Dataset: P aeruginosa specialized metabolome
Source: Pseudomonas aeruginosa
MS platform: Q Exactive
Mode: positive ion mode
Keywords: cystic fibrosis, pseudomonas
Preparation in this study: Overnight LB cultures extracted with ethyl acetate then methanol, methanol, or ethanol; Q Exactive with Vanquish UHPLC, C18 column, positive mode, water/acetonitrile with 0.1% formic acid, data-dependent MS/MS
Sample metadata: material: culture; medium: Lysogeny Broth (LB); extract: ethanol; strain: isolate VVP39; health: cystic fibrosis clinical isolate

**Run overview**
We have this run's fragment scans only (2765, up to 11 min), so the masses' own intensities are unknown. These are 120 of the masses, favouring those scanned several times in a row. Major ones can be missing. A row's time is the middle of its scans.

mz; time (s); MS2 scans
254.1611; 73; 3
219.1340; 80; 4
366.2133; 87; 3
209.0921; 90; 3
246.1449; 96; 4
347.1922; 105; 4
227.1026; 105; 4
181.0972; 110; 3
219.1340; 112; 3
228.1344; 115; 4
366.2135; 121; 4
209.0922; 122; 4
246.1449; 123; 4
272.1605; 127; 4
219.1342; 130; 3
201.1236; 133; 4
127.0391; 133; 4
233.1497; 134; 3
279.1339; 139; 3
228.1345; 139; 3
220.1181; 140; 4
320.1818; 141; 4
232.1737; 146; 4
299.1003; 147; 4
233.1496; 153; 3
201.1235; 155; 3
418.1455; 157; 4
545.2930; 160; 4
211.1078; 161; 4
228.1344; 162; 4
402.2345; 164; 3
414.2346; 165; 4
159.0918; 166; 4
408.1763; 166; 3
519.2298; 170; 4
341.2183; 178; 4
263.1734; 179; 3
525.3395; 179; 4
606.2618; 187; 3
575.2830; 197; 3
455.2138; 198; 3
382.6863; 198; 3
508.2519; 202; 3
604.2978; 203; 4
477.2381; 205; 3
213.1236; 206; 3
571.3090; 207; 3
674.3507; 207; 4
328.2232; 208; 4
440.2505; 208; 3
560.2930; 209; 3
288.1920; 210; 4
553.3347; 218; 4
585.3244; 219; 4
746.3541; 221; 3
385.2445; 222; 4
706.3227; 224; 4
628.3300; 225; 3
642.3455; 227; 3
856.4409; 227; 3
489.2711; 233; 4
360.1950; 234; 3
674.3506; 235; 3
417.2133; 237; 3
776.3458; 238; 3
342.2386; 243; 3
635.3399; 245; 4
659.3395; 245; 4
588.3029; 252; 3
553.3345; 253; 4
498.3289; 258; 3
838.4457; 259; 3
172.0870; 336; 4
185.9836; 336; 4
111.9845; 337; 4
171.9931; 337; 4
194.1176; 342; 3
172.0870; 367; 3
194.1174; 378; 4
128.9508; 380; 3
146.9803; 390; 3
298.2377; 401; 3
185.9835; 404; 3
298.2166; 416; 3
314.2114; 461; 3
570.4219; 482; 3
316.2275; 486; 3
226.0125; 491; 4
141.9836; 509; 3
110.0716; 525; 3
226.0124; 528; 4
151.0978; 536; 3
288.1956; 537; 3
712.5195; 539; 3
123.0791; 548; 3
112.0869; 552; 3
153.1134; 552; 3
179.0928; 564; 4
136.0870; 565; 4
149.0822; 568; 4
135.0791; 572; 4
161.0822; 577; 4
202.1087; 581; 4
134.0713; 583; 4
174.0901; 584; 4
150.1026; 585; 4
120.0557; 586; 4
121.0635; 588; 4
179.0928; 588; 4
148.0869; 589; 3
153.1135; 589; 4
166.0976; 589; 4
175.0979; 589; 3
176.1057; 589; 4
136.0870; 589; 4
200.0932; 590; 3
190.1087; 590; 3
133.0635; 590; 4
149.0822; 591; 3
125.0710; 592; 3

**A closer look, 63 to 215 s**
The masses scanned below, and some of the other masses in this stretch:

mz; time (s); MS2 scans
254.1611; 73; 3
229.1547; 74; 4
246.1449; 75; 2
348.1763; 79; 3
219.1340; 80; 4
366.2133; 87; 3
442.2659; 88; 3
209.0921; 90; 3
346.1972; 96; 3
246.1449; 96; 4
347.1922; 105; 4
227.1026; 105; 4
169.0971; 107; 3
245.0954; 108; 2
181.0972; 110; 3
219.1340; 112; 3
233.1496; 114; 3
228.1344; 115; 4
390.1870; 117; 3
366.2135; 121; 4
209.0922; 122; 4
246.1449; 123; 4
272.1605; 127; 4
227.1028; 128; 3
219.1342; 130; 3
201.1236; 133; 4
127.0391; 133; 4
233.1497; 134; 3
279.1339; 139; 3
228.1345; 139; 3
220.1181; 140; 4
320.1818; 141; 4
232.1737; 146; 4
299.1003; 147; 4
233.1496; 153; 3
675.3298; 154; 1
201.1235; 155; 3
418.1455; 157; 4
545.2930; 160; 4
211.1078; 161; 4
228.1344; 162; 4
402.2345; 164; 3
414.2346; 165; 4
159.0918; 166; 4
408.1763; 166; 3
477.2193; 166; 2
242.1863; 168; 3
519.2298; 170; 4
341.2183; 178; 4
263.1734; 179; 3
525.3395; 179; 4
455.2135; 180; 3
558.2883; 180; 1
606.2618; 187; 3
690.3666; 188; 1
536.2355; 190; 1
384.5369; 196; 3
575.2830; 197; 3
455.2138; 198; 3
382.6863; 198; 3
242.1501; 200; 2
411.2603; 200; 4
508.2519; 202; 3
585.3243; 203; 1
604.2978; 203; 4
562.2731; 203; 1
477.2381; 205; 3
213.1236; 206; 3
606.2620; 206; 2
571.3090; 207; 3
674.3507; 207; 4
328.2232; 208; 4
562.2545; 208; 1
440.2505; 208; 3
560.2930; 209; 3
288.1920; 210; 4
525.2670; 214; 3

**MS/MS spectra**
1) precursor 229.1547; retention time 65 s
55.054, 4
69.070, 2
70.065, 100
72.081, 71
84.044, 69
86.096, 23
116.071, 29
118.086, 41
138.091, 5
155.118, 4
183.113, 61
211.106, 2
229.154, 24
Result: Ion formula C11H21N2O3+; adduct and structure open. Class: Carboxylic acids and derivatives. May be an in-source fragment.
Peak assignments:
70.065 C4H8N+
72.081 C4H10N+
84.044 C4H6NO+
86.096 C5H12N+
116.071 C5H10NO2+
118.086 C5H12NO2+
138.091 C8H12NO+ (loss of C3H9NO2)
155.118 C8H15N2O+ (loss of C3H6O2)
183.113 C9H15N2O2+ (loss of C2H6O)
229.154 C11H21N2O3+ precursor

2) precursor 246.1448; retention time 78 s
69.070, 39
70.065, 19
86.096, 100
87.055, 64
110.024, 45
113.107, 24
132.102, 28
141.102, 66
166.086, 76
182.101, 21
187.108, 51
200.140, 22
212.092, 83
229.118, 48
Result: Level 3: related to the [M+H]+ ion of aspartylleucine, CC(C)CC(NC(=O)C(N)CC(=O)O)C(=O)O, with +HN -O (-0.9840 Da). (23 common, 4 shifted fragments) Likely C10H19N3O4, observed as [M+H]+. The scaffold is a hypothesis.
Peak assignments:
69.070 C5H9+
70.065 C4H8N+
86.096 C5H12N+
87.055 C3H7N2O+
110.024 C5H4NO2+
113.107 C6H13N2+
132.102 C6H14NO2+
141.102 C7H13N2O+
166.086 C9H12NO2+
187.108 C8H15N2O3+ (loss of C2H5NO)
200.140 C9H18N3O2+ (loss of CH2O2)
229.118 C10H17N2O4+ (loss of NH3)

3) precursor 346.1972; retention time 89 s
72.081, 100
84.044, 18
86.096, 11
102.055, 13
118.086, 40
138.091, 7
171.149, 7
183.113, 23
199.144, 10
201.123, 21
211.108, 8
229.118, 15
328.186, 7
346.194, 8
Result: [M+H]+ of C15H27N3O6; a weak lead is Glu-Val-Val, CC(C)C(NC(=O)C(NC(=O)C(N)CCC(=O)O)C(C)C)C(=O)O or something close to it. Class: Polypeptides.
Candidates for C15H27N3O6 [M+H]+, with the chance of each:
Glu-Val-Val, CC(C)C(NC(=O)C(NC(=O)C(N)CCC(=O)O)C(C)C)C(=O)O 35%
other 65%
Peak assignments:
72.081 C4H10N+
84.044 C4H6NO+
86.096 C5H12N+
102.055 C4H8NO2+
118.086 C5H12NO2+
138.091 C8H12NO+
171.149 C9H19N2O+
183.113 C9H15N2O2+
199.144 C10H19N2O2+
201.123 C9H17N2O3+
211.108 C10H15N2O3+
229.118 C10H17N2O4+
328.186 C15H26N3O5+ (loss of H2O)
346.194 C15H28N3O6+ precursor

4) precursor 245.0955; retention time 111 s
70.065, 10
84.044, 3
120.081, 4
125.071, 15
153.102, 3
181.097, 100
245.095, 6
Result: Likely formula C10H16N2O3S ([M+H]+, ion C10H17N2O3S+). Class: Carboxylic acids and derivatives.
Candidates for C10H16N2O3S [M+H]+, with the chance of each:
Cyclo(L-Pro-OMet), C[S+]([O-])CCC1NC(=O)C2CCCN2C1=O 50%
other 50%
Peak assignments:
70.065 C4H8N+
125.071 C6H9N2O+
181.097 C9H13N2O2+ (loss of CH4OS)
245.095 C10H17N2O3S+ precursor

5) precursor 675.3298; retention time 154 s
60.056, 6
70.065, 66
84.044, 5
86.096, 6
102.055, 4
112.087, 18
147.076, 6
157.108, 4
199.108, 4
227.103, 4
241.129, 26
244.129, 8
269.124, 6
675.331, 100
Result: Tentative composition C27H47N8O12+.
Peak assignments:
70.065 C4H8N+
84.044 C4H6NO+
86.096 C5H12N+
102.055 C4H8NO2+
112.087 C5H10N3+
147.076 C5H11N2O3+
157.108 C6H13N4O+
199.108 C9H15N2O3+
227.103 C10H15N2O4+
241.129 C10H17N4O3+
244.129 C10H18N3O4+
269.124 C11H17N4O4+
675.331 C27H47N8O12+ precursor

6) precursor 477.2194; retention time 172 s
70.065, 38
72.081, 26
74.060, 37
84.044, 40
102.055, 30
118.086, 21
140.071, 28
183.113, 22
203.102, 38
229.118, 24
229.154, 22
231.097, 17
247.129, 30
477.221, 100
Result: Likely formula C19H32N4O10 ([M+H]+, ion C19H33N4O10+).
Peak assignments:
70.065 C4H8N+
72.081 C4H10N+
74.060 C3H8NO+
84.044 C4H6NO+
102.055 C4H8NO2+
118.086 C5H12NO2+
140.071 C7H10NO2+
183.113 C9H15N2O2+
203.102 C8H15N2O4+
229.118 C10H17N2O4+
229.154 C11H21N2O3+
231.097 C9H15N2O5+
247.129 C10H19N2O5+
477.221 C19H33N4O10+ precursor

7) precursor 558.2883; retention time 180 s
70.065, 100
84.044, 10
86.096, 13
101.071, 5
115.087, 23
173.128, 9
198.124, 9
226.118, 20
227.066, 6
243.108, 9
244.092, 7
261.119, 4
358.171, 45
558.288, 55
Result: Likely formula C23H39N7O9 ([M+H]+, ion C23H40N7O9+). Class: Polypeptides.
Candidates for C23H39N7O9 [M+H]+, with the chance of each:
CC(C)CC(NC(=O)C(N)CO)C(=O)N1CCCC1C(=O)NC(CCC(N)=O)C(=O)NC(CC(N)=O)C(=O)O 11%
CCC(C)C(NC(=O)C(N)CO)C(=O)N1CCCC1C(=O)NC(CCC(N)=O)C(=O)NC(CC(N)=O)C(=O)O (in silico) 3%
other 86%
Peak assignments:
70.065 C4H8N+
84.044 C4H6NO+
86.096 C5H12N+
101.071 C4H9N2O+
115.087 C5H11N2O+
173.128 C8H17N2O2+
198.124 C9H16N3O2+
226.118 C10H16N3O3+
227.066 C9H11N2O5+
243.108 C9H15N4O4+
244.092 C9H14N3O5+
261.119 C9H17N4O5+
358.171 C14H24N5O6+
558.288 C23H40N7O9+ precursor

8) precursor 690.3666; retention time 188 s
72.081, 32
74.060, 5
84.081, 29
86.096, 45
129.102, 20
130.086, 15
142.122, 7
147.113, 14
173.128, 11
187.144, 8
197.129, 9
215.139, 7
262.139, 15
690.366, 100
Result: Likely formula C29H51N7O12 ([M+H]+, ion C29H52N7O12+).
Peak assignments:
72.081 C4H10N+
74.060 C3H8NO+
84.081 C5H10N+
86.096 C5H12N+
129.102 C6H13N2O+
130.086 C6H12NO2+
142.122 C8H16NO+
147.113 C6H15N2O2+
173.128 C8H17N2O2+
187.144 C9H19N2O2+
197.129 C10H17N2O2+
215.139 C10H19N2O3+
262.139 C10H20N3O5+
690.366 C29H52N7O12+ precursor

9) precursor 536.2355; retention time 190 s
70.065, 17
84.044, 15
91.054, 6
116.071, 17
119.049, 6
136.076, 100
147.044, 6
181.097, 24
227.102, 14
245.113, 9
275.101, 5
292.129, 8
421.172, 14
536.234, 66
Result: Likely formula C24H33N5O9 ([M+H]+, ion C24H34N5O9+).
Candidates for C24H33N5O9 [M+H]+, with the chance of each:
NC(=O)CCC(NC(=O)C(N)Cc1ccc(O)cc1)C(=O)NC(CCC(=O)O)C(=O)N1CCCC1C(=O)O (in silico) 23%
other 77%
Peak assignments:
70.065 C4H8N+
84.044 C4H6NO+
91.054 C7H7+
116.071 C5H10NO2+
119.049 C8H7O+
136.076 C8H10NO+
147.044 C9H7O2+
181.097 C9H13N2O2+
227.102 C10H15N2O4+
245.113 C10H17N2O5+
292.129 C14H18N3O4+
421.172 C19H25N4O7+
536.234 C24H34N5O9+ precursor

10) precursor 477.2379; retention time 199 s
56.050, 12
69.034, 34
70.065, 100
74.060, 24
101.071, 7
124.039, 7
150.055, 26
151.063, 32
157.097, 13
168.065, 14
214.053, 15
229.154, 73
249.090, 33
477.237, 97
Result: Ion formula C20H37N4O7S+; adduct and structure open. Class: Polypeptides. This scan alone may not settle the call.
Peak assignments:
56.050 C3H6N+
69.034 C4H5O+
70.065 C4H8N+
74.060 C3H8NO+
101.071 C4H9N2O+
124.039 C6H6NO2+
150.055 C8H8NO2+
151.063 C8H9NO2+•
157.097 C7H13N2O2+
168.065 C8H10NO3+
214.053 C9H12NO3S+
229.154 C11H21N2O3+
477.237 C20H37N4O7S+ precursor

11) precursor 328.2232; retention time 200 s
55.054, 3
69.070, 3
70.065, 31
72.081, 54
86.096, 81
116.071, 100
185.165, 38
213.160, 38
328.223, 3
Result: Likely formula C16H29N3O4 ([M+H]+, ion C16H30N3O4+). Class: Carboxylic acids and derivatives.
Candidates for C16H29N3O4 [M+H]+, with the chance of each:
Ile-Val-Pro, CCC(C)C(N)C(=O)NC(C(=O)N1CCCC1C(=O)O)C(C)C 10%
Val-Ile-Pro, CCC(C)C(NC(=O)C(N)C(C)C)C(=O)N1CCCC1C(=O)O 8%
Leu-Val-Pro, CC(C)CC(N)C(=O)NC(C(=O)N1CCCC1C(=O)O)C(C)C 6%
Val-Leu-Pro, CC(C)CC(NC(=O)C(N)C(C)C)C(=O)N1CCCC1C(=O)O 4%
other 72%
Peak assignments:
70.065 C4H8N+
72.081 C4H10N+
86.096 C5H12N+
116.071 C5H10NO2+
185.165 C10H21N2O+
213.160 C11H21N2O2+
328.223 C16H30N3O4+ precursor

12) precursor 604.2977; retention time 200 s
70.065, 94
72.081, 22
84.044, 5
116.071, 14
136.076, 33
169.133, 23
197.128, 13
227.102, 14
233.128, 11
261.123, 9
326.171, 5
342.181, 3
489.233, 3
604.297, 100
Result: [M+H]+ of C29H41N5O9; probably beta-casochemotide-1, CC(C)C(NC(=O)C1CCCN1C(=O)C(N)Cc1ccc(O)cc1)C(=O)NC(CCC(=O)O)C(=O)N1CCCC1C(=O)O or a near isomer. Class: Polypeptides.
Peak assignments:
70.065 C4H8N+
72.081 C4H10N+
84.044 C4H6NO+
116.071 C5H10NO2+
136.076 C8H10NO+
169.133 C9H17N2O+
197.128 C10H17N2O2+
227.102 C10H15N2O4+
233.128 C13H17N2O2+
261.123 C14H17N2O3+
326.171 C15H24N3O5+
604.297 C29H42N5O9+ precursor

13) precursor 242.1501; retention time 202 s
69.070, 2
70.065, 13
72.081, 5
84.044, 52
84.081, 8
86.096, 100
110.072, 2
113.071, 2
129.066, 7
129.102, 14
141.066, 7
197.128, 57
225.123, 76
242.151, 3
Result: [M+H]+ of C11H19N3O3; a weak lead is CC(C)CC1NC(=O)C(CCC(N)=O)NC1=O or something close to it. Class: Carboxylic acids and derivatives.
Peak assignments:
70.065 C4H8N+
72.081 C4H10N+
84.044 C4H6NO+
84.081 C5H10N+
86.096 C5H12N+
129.066 C5H9N2O2+
129.102 C6H13N2O+
141.066 C6H9N2O2+
197.128 C10H17N2O2+ (loss of CH3NO)
225.123 C11H17N2O3+ (loss of NH3)
242.151 C11H20N3O3+ precursor

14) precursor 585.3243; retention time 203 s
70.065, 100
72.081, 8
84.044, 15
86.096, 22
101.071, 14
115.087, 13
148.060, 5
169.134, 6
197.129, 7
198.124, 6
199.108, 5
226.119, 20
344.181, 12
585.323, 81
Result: [M+H]+ of C26H44N6O9; a weak lead is CC(C)CC(NC(=O)C(CCC(N)=O)NC(=O)C1CCCN1C(=O)C(N)C(C)C)C(=O)NC(CCC(=O)O)C(=O)O or something close to it. Class: Polypeptides.
Candidates for C26H44N6O9 [M+H]+, with the chance of each:
CC(C)CC(NC(=O)C(CCC(N)=O)NC(=O)C1CCCN1C(=O)C(N)C(C)C)C(=O)NC(CCC(=O)O)C(=O)O 36%
other 64%
Peak assignments:
70.065 C4H8N+
72.081 C4H10N+
84.044 C4H6NO+
86.096 C5H12N+
101.071 C4H9N2O+
115.087 C5H11N2O+
148.060 C5H10NO4+
169.134 C9H17N2O+
197.129 C10H17N2O2+
198.124 C9H16N3O2+
199.108 C9H15N2O3+
226.119 C10H16N3O3+
344.181 C15H26N3O6+
585.323 C26H45N6O9+ precursor

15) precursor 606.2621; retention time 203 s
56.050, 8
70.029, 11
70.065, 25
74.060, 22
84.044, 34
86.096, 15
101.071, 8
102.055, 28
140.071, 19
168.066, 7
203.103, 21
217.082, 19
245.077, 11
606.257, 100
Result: Ranked ion formulas (unconfirmed): C24H40N5O13+, score 0.68. Top candidate: [M+H]+ of C24H39N5O13. Assuming C24H40N5O13+: fragments: 245.077 C9H13N2O6+, 217.082 C8H13N2O5+, 203.103 C8H15N2O4+, 168.066 C8H10NO3+, 140.071 C7H10NO2+, 102.055 C4H8NO2+, 101.071 C4H9N2O+, 86.096 C5H12N+, 84.044 C4H6NO+, 74.060 C3H8NO+, 70.065 C4H8N+, 70.029 C3H4NO+, 56.050 C3H6N+. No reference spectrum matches.

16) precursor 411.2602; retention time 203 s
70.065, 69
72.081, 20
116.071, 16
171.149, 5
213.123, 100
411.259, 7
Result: [M+H]+ of C20H34N4O5; probably CC(C)C(N)C(=O)NC(C(=O)N1CCCC1C(=O)N1CCCC1C(=O)O)C(C)C or a near isomer. Class: Polypeptides.
Peak assignments:
70.065 C4H8N+
72.081 C4H10N+
116.071 C5H10NO2+
171.149 C9H19N2O+
213.123 C10H17N2O3+
411.259 C20H35N4O5+ precursor

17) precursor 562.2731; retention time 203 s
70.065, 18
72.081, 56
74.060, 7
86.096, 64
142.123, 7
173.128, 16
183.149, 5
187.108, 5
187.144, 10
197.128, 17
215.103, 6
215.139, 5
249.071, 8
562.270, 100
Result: Likely formula C23H39N5O11 ([M+H]+, ion C23H40N5O11+).
Candidates for C23H39N5O11 [M+H]+, with the chance of each:
CCC(C)C(N)C(=O)NC(C(=O)NC(C(=O)NC(CC(=O)O)C(=O)NC(CC(=O)O)C(=O)O)C(C)C)C(C)O (in silico) 17%
other 83%
Peak assignments:
70.065 C4H8N+
72.081 C4H10N+
74.060 C3H8NO+
86.096 C5H12N+
142.123 C8H16NO+
173.128 C8H17N2O2+
183.149 C10H19N2O+
187.108 C8H15N2O3+
187.144 C9H19N2O2+
197.128 C10H17N2O2+
215.103 C9H15N2O4+
215.139 C10H19N2O3+
249.071 C8H13N2O7+
562.270 C23H40N5O11+ precursor

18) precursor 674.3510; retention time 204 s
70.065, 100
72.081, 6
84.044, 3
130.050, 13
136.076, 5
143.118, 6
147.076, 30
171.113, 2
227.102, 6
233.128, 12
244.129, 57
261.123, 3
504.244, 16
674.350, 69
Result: [M+H]+ of C32H47N7O9; a weak lead is CC(N)C(=O)NC(C(=O)N1CCCC1C(=O)NC(Cc1ccc(O)cc1)C(=O)N1CCCC1C(=O)NC(CCC(N)=O)C(=O)O)C(C)C or something close to it. Class: Carboxylic acids and derivatives.
Peak assignments:
70.065 C4H8N+
72.081 C4H10N+
130.050 C5H8NO3+
136.076 C8H10NO+
143.118 C7H15N2O+
147.076 C5H11N2O3+
227.102 C10H15N2O4+
233.128 C13H17N2O2+
244.129 C10H18N3O4+
504.244 C24H34N5O7+
674.350 C32H48N7O9+ precursor

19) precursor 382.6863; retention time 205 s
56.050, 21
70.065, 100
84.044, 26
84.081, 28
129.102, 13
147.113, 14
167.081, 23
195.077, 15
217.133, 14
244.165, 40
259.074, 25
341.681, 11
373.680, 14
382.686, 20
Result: Small ions: 167.081 C8H11N2O2+, 147.113 C6H15N2O2+, 129.102 C6H13N2O+, 84.081 C5H10N+, 84.044 C4H6NO+, 70.065 C4H8N+, 56.050 C3H6N+. Often a marker: 84.081 (lysine or pipecolate immonium), 84.044 (glutamate or glutamine fragment), 70.065 (proline immonium); isomers are possible. No confident formula. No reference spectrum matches.

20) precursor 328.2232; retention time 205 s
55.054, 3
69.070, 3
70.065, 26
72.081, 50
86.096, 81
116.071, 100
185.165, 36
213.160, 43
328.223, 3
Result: Likely formula C16H29N3O4 ([M+H]+, ion C16H30N3O4+).
Candidates for C16H29N3O4 [M+H]+, with the chance of each:
Ile-Val-Pro, CCC(C)C(N)C(=O)NC(C(=O)N1CCCC1C(=O)O)C(C)C 10%
Val-Ile-Pro, CCC(C)C(NC(=O)C(N)C(C)C)C(=O)N1CCCC1C(=O)O 8%
Leu-Val-Pro, CC(C)CC(N)C(=O)NC(C(=O)N1CCCC1C(=O)O)C(C)C 6%
Val-Leu-Pro, CC(C)CC(NC(=O)C(N)C(C)C)C(=O)N1CCCC1C(=O)O 4%
other 72%
Peak assignments:
70.065 C4H8N+
72.081 C4H10N+
86.096 C5H12N+
116.071 C5H10NO2+
185.165 C10H21N2O+
213.160 C11H21N2O2+
328.223 C16H30N3O4+ precursor

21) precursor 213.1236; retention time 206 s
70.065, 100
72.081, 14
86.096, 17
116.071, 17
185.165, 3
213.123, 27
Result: [M+H]+ of C10H16N2O3; a weak lead is Pro-Pro, O=C(O)C1CCCN1C(=O)C1CCCN1 or something close to it. Class: Carboxylic acids and derivatives.
Peak assignments:
70.065 C4H8N+
72.081 C4H10N+
86.096 C5H12N+
116.071 C5H10NO2+ (loss of C5H7NO)
213.123 C10H17N2O3+ precursor

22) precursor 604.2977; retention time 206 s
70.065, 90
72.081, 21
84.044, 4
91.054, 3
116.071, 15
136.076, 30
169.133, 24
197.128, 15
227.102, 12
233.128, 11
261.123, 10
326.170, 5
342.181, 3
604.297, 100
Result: [M+H]+ of C29H41N5O9; probably beta-casochemotide-1, CC(C)C(NC(=O)C1CCCN1C(=O)C(N)Cc1ccc(O)cc1)C(=O)NC(CCC(=O)O)C(=O)N1CCCC1C(=O)O or a near isomer. Class: Polypeptides.
Peak assignments:
70.065 C4H8N+
72.081 C4H10N+
84.044 C4H6NO+
116.071 C5H10NO2+
136.076 C8H10NO+
169.133 C9H17N2O+
197.128 C10H17N2O2+
227.102 C10H15N2O4+
233.128 C13H17N2O2+
261.123 C14H17N2O3+
326.170 C15H24N3O5+
604.297 C29H42N5O9+ precursor

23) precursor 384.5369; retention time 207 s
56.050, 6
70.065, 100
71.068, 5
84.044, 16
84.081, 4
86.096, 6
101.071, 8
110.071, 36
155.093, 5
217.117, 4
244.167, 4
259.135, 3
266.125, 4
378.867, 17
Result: Small ions: 155.093 C6H11N4O+, 110.071 C5H8N3+, 101.071 C4H9N2O+, 86.096 C5H12N+, 84.044 C4H6NO+, 70.065 C4H8N+, 56.050 C3H6N+. Often a marker: 110.071 (histidine immonium), 84.044 (glutamate or glutamine fragment), 70.065 (proline immonium); isomers are possible. No confident formula. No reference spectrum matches.

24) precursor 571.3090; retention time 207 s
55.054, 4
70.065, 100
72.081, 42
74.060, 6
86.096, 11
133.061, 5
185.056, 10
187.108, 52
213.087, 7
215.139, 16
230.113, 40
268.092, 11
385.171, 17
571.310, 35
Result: Tentative composition C25H43N6O9+. This spectrum alone may not be enough to confirm it.
Candidates for C25H42N6O9 [M+H]+, with the chance of each:
CC(C)C(NC(=O)C(NC(=O)C(NC(=O)C1CCCN1C(=O)C1CCCN1C(=O)CN)C(C)O)C(C)O)C(=O)O (in silico) 10%
other 90%
Peak assignments:
70.065 C4H8N+
72.081 C4H10N+
74.060 C3H8NO+
86.096 C5H12N+
133.061 C4H9N2O3+
185.056 C7H9N2O4+
187.108 C8H15N2O3+
213.087 C9H13N2O4+
215.139 C10H19N2O3+
230.113 C9H16N3O4+
268.092 C11H14N3O5+
385.171 C16H25N4O7+
571.310 C25H43N6O9+ precursor

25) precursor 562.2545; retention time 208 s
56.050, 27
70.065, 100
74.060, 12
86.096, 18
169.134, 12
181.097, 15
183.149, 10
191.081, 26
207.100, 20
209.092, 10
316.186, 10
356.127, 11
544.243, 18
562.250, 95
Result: Likely formula C23H39N5O9S ([M+H]+, ion C23H40N5O9S+). Class: Polypeptides.
Peak assignments:
56.050 C3H6N+
70.065 C4H8N+
74.060 C3H8NO+
86.096 C5H12N+
169.134 C9H17N2O+
181.097 C9H13N2O2+
183.149 C10H19N2O+
191.081 C10H11N2O2+
207.100 C10H13N3O2+•
209.092 C10H13N2O3+
316.186 C14H26N3O5+
356.127 C15H22N3O5S+
544.243 C23H38N5O8S+ (loss of H2O)
562.250 C23H40N5O9S+ precursor

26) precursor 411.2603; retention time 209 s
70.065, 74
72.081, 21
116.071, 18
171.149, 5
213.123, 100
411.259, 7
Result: [M+H]+ of C20H34N4O5; probably CC(C)C(N)C(=O)NC(C(=O)N1CCCC1C(=O)N1CCCC1C(=O)O)C(C)C or a near isomer. Class: Polypeptides.
Peak assignments:
70.065 C4H8N+
72.081 C4H10N+
116.071 C5H10NO2+
171.149 C9H19N2O+
213.123 C10H17N2O3+
411.259 C20H35N4O5+ precursor

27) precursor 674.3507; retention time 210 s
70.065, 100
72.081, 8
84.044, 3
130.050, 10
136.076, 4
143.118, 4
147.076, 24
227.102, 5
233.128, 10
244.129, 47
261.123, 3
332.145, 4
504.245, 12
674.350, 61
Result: [M+H]+ of C32H47N7O9; a weak lead is CC(N)C(=O)NC(C(=O)N1CCCC1C(=O)NC(Cc1ccc(O)cc1)C(=O)N1CCCC1C(=O)NC(CCC(N)=O)C(=O)O)C(C)C or something close to it. Class: Carboxylic acids and derivatives.
Peak assignments:
70.065 C4H8N+
72.081 C4H10N+
130.050 C5H8NO3+
136.076 C8H10NO+
143.118 C7H15N2O+
147.076 C5H11N2O3+
227.102 C10H15N2O4+
233.128 C13H17N2O2+
244.129 C10H18N3O4+
332.145 C13H22N3O7+
504.245 C24H34N5O7+
674.350 C32H48N7O9+ precursor

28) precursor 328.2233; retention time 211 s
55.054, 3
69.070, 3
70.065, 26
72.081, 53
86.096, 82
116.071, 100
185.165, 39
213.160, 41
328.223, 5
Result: Likely formula C16H29N3O4 ([M+H]+, ion C16H30N3O4+). Class: Carboxylic acids and derivatives.
Candidates for C16H29N3O4 [M+H]+, with the chance of each:
Ile-Val-Pro, CCC(C)C(N)C(=O)NC(C(=O)N1CCCC1C(=O)O)C(C)C 10%
Val-Ile-Pro, CCC(C)C(NC(=O)C(N)C(C)C)C(=O)N1CCCC1C(=O)O 8%
Leu-Val-Pro, CC(C)CC(N)C(=O)NC(C(=O)N1CCCC1C(=O)O)C(C)C 6%
Val-Leu-Pro, CC(C)CC(NC(=O)C(N)C(C)C)C(=O)N1CCCC1C(=O)O 4%
other 72%
Peak assignments:
70.065 C4H8N+
72.081 C4H10N+
86.096 C5H12N+
116.071 C5H10NO2+
185.165 C10H21N2O+
213.160 C11H21N2O2+
328.223 C16H30N3O4+ precursor

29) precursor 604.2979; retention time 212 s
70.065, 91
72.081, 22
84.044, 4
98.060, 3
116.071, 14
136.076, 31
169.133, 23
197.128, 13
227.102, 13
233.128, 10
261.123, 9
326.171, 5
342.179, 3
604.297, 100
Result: [M+H]+ of C29H41N5O9; probably beta-casochemotide-1, CC(C)C(NC(=O)C1CCCN1C(=O)C(N)Cc1ccc(O)cc1)C(=O)NC(CCC(=O)O)C(=O)N1CCCC1C(=O)O or a near isomer.
Peak assignments:
70.065 C4H8N+
72.081 C4H10N+
84.044 C4H6NO+
116.071 C5H10NO2+
136.076 C8H10NO+
169.133 C9H17N2O+
197.128 C10H17N2O2+
227.102 C10H15N2O4+
233.128 C13H17N2O2+
261.123 C14H17N2O3+
326.171 C15H24N3O5+
604.297 C29H42N5O9+ precursor

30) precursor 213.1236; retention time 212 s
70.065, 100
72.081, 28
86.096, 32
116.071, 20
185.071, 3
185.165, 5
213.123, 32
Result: [M+H]+ of C10H16N2O3; a weak lead is Pro-Pro, O=C(O)C1CCCN1C(=O)C1CCCN1 or something close to it. Class: Carboxylic acids and derivatives.
Peak assignments:
70.065 C4H8N+
72.081 C4H10N+
86.096 C5H12N+
116.071 C5H10NO2+ (loss of C5H7NO)
213.123 C10H17N2O3+ precursor

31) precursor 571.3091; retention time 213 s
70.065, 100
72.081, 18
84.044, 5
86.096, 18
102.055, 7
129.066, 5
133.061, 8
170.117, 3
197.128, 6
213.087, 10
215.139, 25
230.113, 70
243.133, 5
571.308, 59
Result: Ranked ion formulas (unconfirmed): C25H43N6O9+, score 0.89. Top candidate: [M+H]+ of C25H42N6O9. Assuming C25H43N6O9+: peaks explained: 243.133 C11H19N2O4+, 230.113 C9H16N3O4+, 215.139 C10H19N2O3+, 213.087 C9H13N2O4+, 197.128 C10H17N2O2+, 133.061 C4H9N2O3+, 129.066 C5H9N2O2+, 102.055 C4H8NO2+, 86.096 C5H12N+, 84.044 C4H6NO+, 72.081 C4H10N+, 70.065 C4H8N+. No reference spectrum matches.

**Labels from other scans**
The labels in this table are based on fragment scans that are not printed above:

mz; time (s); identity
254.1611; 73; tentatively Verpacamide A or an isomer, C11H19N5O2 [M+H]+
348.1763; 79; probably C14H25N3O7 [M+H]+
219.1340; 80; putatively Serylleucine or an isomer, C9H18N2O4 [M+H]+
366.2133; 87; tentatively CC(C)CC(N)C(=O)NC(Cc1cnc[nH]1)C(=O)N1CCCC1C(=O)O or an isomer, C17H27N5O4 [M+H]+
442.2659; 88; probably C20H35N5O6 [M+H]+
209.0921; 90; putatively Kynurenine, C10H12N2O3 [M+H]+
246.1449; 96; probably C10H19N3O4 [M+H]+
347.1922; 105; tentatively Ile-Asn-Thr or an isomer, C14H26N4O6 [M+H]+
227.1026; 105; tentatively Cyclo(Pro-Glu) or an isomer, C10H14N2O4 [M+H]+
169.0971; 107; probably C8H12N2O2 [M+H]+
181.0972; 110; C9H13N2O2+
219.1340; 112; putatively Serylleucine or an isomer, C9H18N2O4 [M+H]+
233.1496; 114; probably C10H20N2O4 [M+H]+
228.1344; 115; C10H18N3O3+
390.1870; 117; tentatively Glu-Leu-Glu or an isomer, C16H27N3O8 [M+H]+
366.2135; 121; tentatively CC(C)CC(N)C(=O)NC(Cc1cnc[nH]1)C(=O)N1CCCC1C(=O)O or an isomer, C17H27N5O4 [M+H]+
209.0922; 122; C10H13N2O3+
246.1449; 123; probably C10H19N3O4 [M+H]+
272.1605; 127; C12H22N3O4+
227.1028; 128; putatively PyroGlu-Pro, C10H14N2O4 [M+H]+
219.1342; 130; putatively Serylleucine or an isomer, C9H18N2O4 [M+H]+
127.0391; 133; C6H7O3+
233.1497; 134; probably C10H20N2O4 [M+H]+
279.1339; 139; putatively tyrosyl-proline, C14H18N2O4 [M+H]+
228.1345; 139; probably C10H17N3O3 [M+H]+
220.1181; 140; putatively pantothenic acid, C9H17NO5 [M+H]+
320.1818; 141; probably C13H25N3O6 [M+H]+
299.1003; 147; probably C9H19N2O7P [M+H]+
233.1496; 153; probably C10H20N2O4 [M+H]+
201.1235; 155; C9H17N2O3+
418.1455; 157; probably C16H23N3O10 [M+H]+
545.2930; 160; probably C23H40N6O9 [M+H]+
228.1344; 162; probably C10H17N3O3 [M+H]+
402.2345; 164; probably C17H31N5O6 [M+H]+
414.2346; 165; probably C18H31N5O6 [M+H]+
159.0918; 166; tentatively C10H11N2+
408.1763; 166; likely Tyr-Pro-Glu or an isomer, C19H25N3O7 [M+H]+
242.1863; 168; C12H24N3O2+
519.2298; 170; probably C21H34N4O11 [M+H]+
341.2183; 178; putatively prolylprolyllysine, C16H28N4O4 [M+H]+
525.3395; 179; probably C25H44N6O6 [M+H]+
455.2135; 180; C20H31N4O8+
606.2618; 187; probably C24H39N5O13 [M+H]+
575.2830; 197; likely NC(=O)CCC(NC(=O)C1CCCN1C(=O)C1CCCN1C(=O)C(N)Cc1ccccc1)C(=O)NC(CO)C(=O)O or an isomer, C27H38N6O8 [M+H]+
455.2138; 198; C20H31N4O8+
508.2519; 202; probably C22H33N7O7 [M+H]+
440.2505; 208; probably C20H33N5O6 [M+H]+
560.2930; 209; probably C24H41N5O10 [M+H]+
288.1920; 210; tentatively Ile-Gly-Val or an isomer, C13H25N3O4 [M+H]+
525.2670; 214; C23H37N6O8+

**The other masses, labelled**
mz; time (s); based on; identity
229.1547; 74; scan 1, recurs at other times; C11H21N2O3+ (perhaps background, or a peak's tail)
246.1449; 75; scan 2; probably C10H19N3O4 [M+H]+
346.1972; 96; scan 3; tentatively Glu-Val-Val or an isomer, C15H27N3O6 [M+H]+
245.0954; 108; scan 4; probably C10H16N2O3S [M+H]+
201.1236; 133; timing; probably [M+H-H2O]+ of the molecule that gives 219.1342 (putatively Serylleucine or an isomer)
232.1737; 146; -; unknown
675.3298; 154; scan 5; tentatively C27H47N8O12+
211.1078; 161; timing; probably [M+H-NH3]+ of the molecule that gives 228.1344 (C10H17N3O3)
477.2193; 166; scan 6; probably C19H32N4O10 [M+H]+
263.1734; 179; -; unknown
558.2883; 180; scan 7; probably C23H39N7O9 [M+H]+
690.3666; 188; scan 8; probably C29H51N7O12 [M+H]+
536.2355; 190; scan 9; probably C24H33N5O9 [M+H]+
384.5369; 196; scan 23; unknown
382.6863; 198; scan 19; unknown
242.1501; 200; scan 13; tentatively CC(C)CC1NC(=O)C(CCC(N)=O)NC1=O or an isomer, C11H19N3O3 [M+H]+
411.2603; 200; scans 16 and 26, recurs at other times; likely CC(C)C(N)C(=O)NC(C(=O)N1CCCC1C(=O)N1CCCC1C(=O)O)C(C)C or an isomer, C20H34N4O5 [M+H]+ (perhaps background, or a peak's tail)
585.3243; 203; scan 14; tentatively CC(C)CC(NC(=O)C(CCC(N)=O)NC(=O)C1CCCN1C(=O)C(N)C(C)C)C(=O)NC(CCC(=O)O)C(=O)O or an isomer, C26H44N6O9 [M+H]+
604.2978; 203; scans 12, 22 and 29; likely beta-casochemotide-1 or an isomer, C29H41N5O9 [M+H]+
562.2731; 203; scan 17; probably C23H39N5O11 [M+H]+
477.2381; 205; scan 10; probably C20H37N4O7S+
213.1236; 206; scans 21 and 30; tentatively Pro-Pro or an isomer, C10H16N2O3 [M+H]+
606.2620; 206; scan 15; unknown
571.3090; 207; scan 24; tentatively C25H43N6O9+
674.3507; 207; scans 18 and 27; tentatively CC(N)C(=O)NC(C(=O)N1CCCC1C(=O)NC(Cc1ccc(O)cc1)C(=O)N1CCCC1C(=O)NC(CCC(N)=O)C(=O)O)C(C)C or an isomer, C32H47N7O9 [M+H]+
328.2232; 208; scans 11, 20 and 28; probably C16H29N3O4 [M+H]+
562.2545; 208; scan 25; probably C23H39N5O9S [M+H]+

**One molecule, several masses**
- At 130 s, 2 masses probably come from one molecule, putatively Serylleucine or an isomer (C9H18N2O4): 219.1342 [M+H]+ and 201.1236 [M+H-H2O]+.
- At 162 s, 2 masses probably come from one molecule, C10H17N3O3: 228.1344 [M+H]+ and 211.1078 [M+H-NH3]+.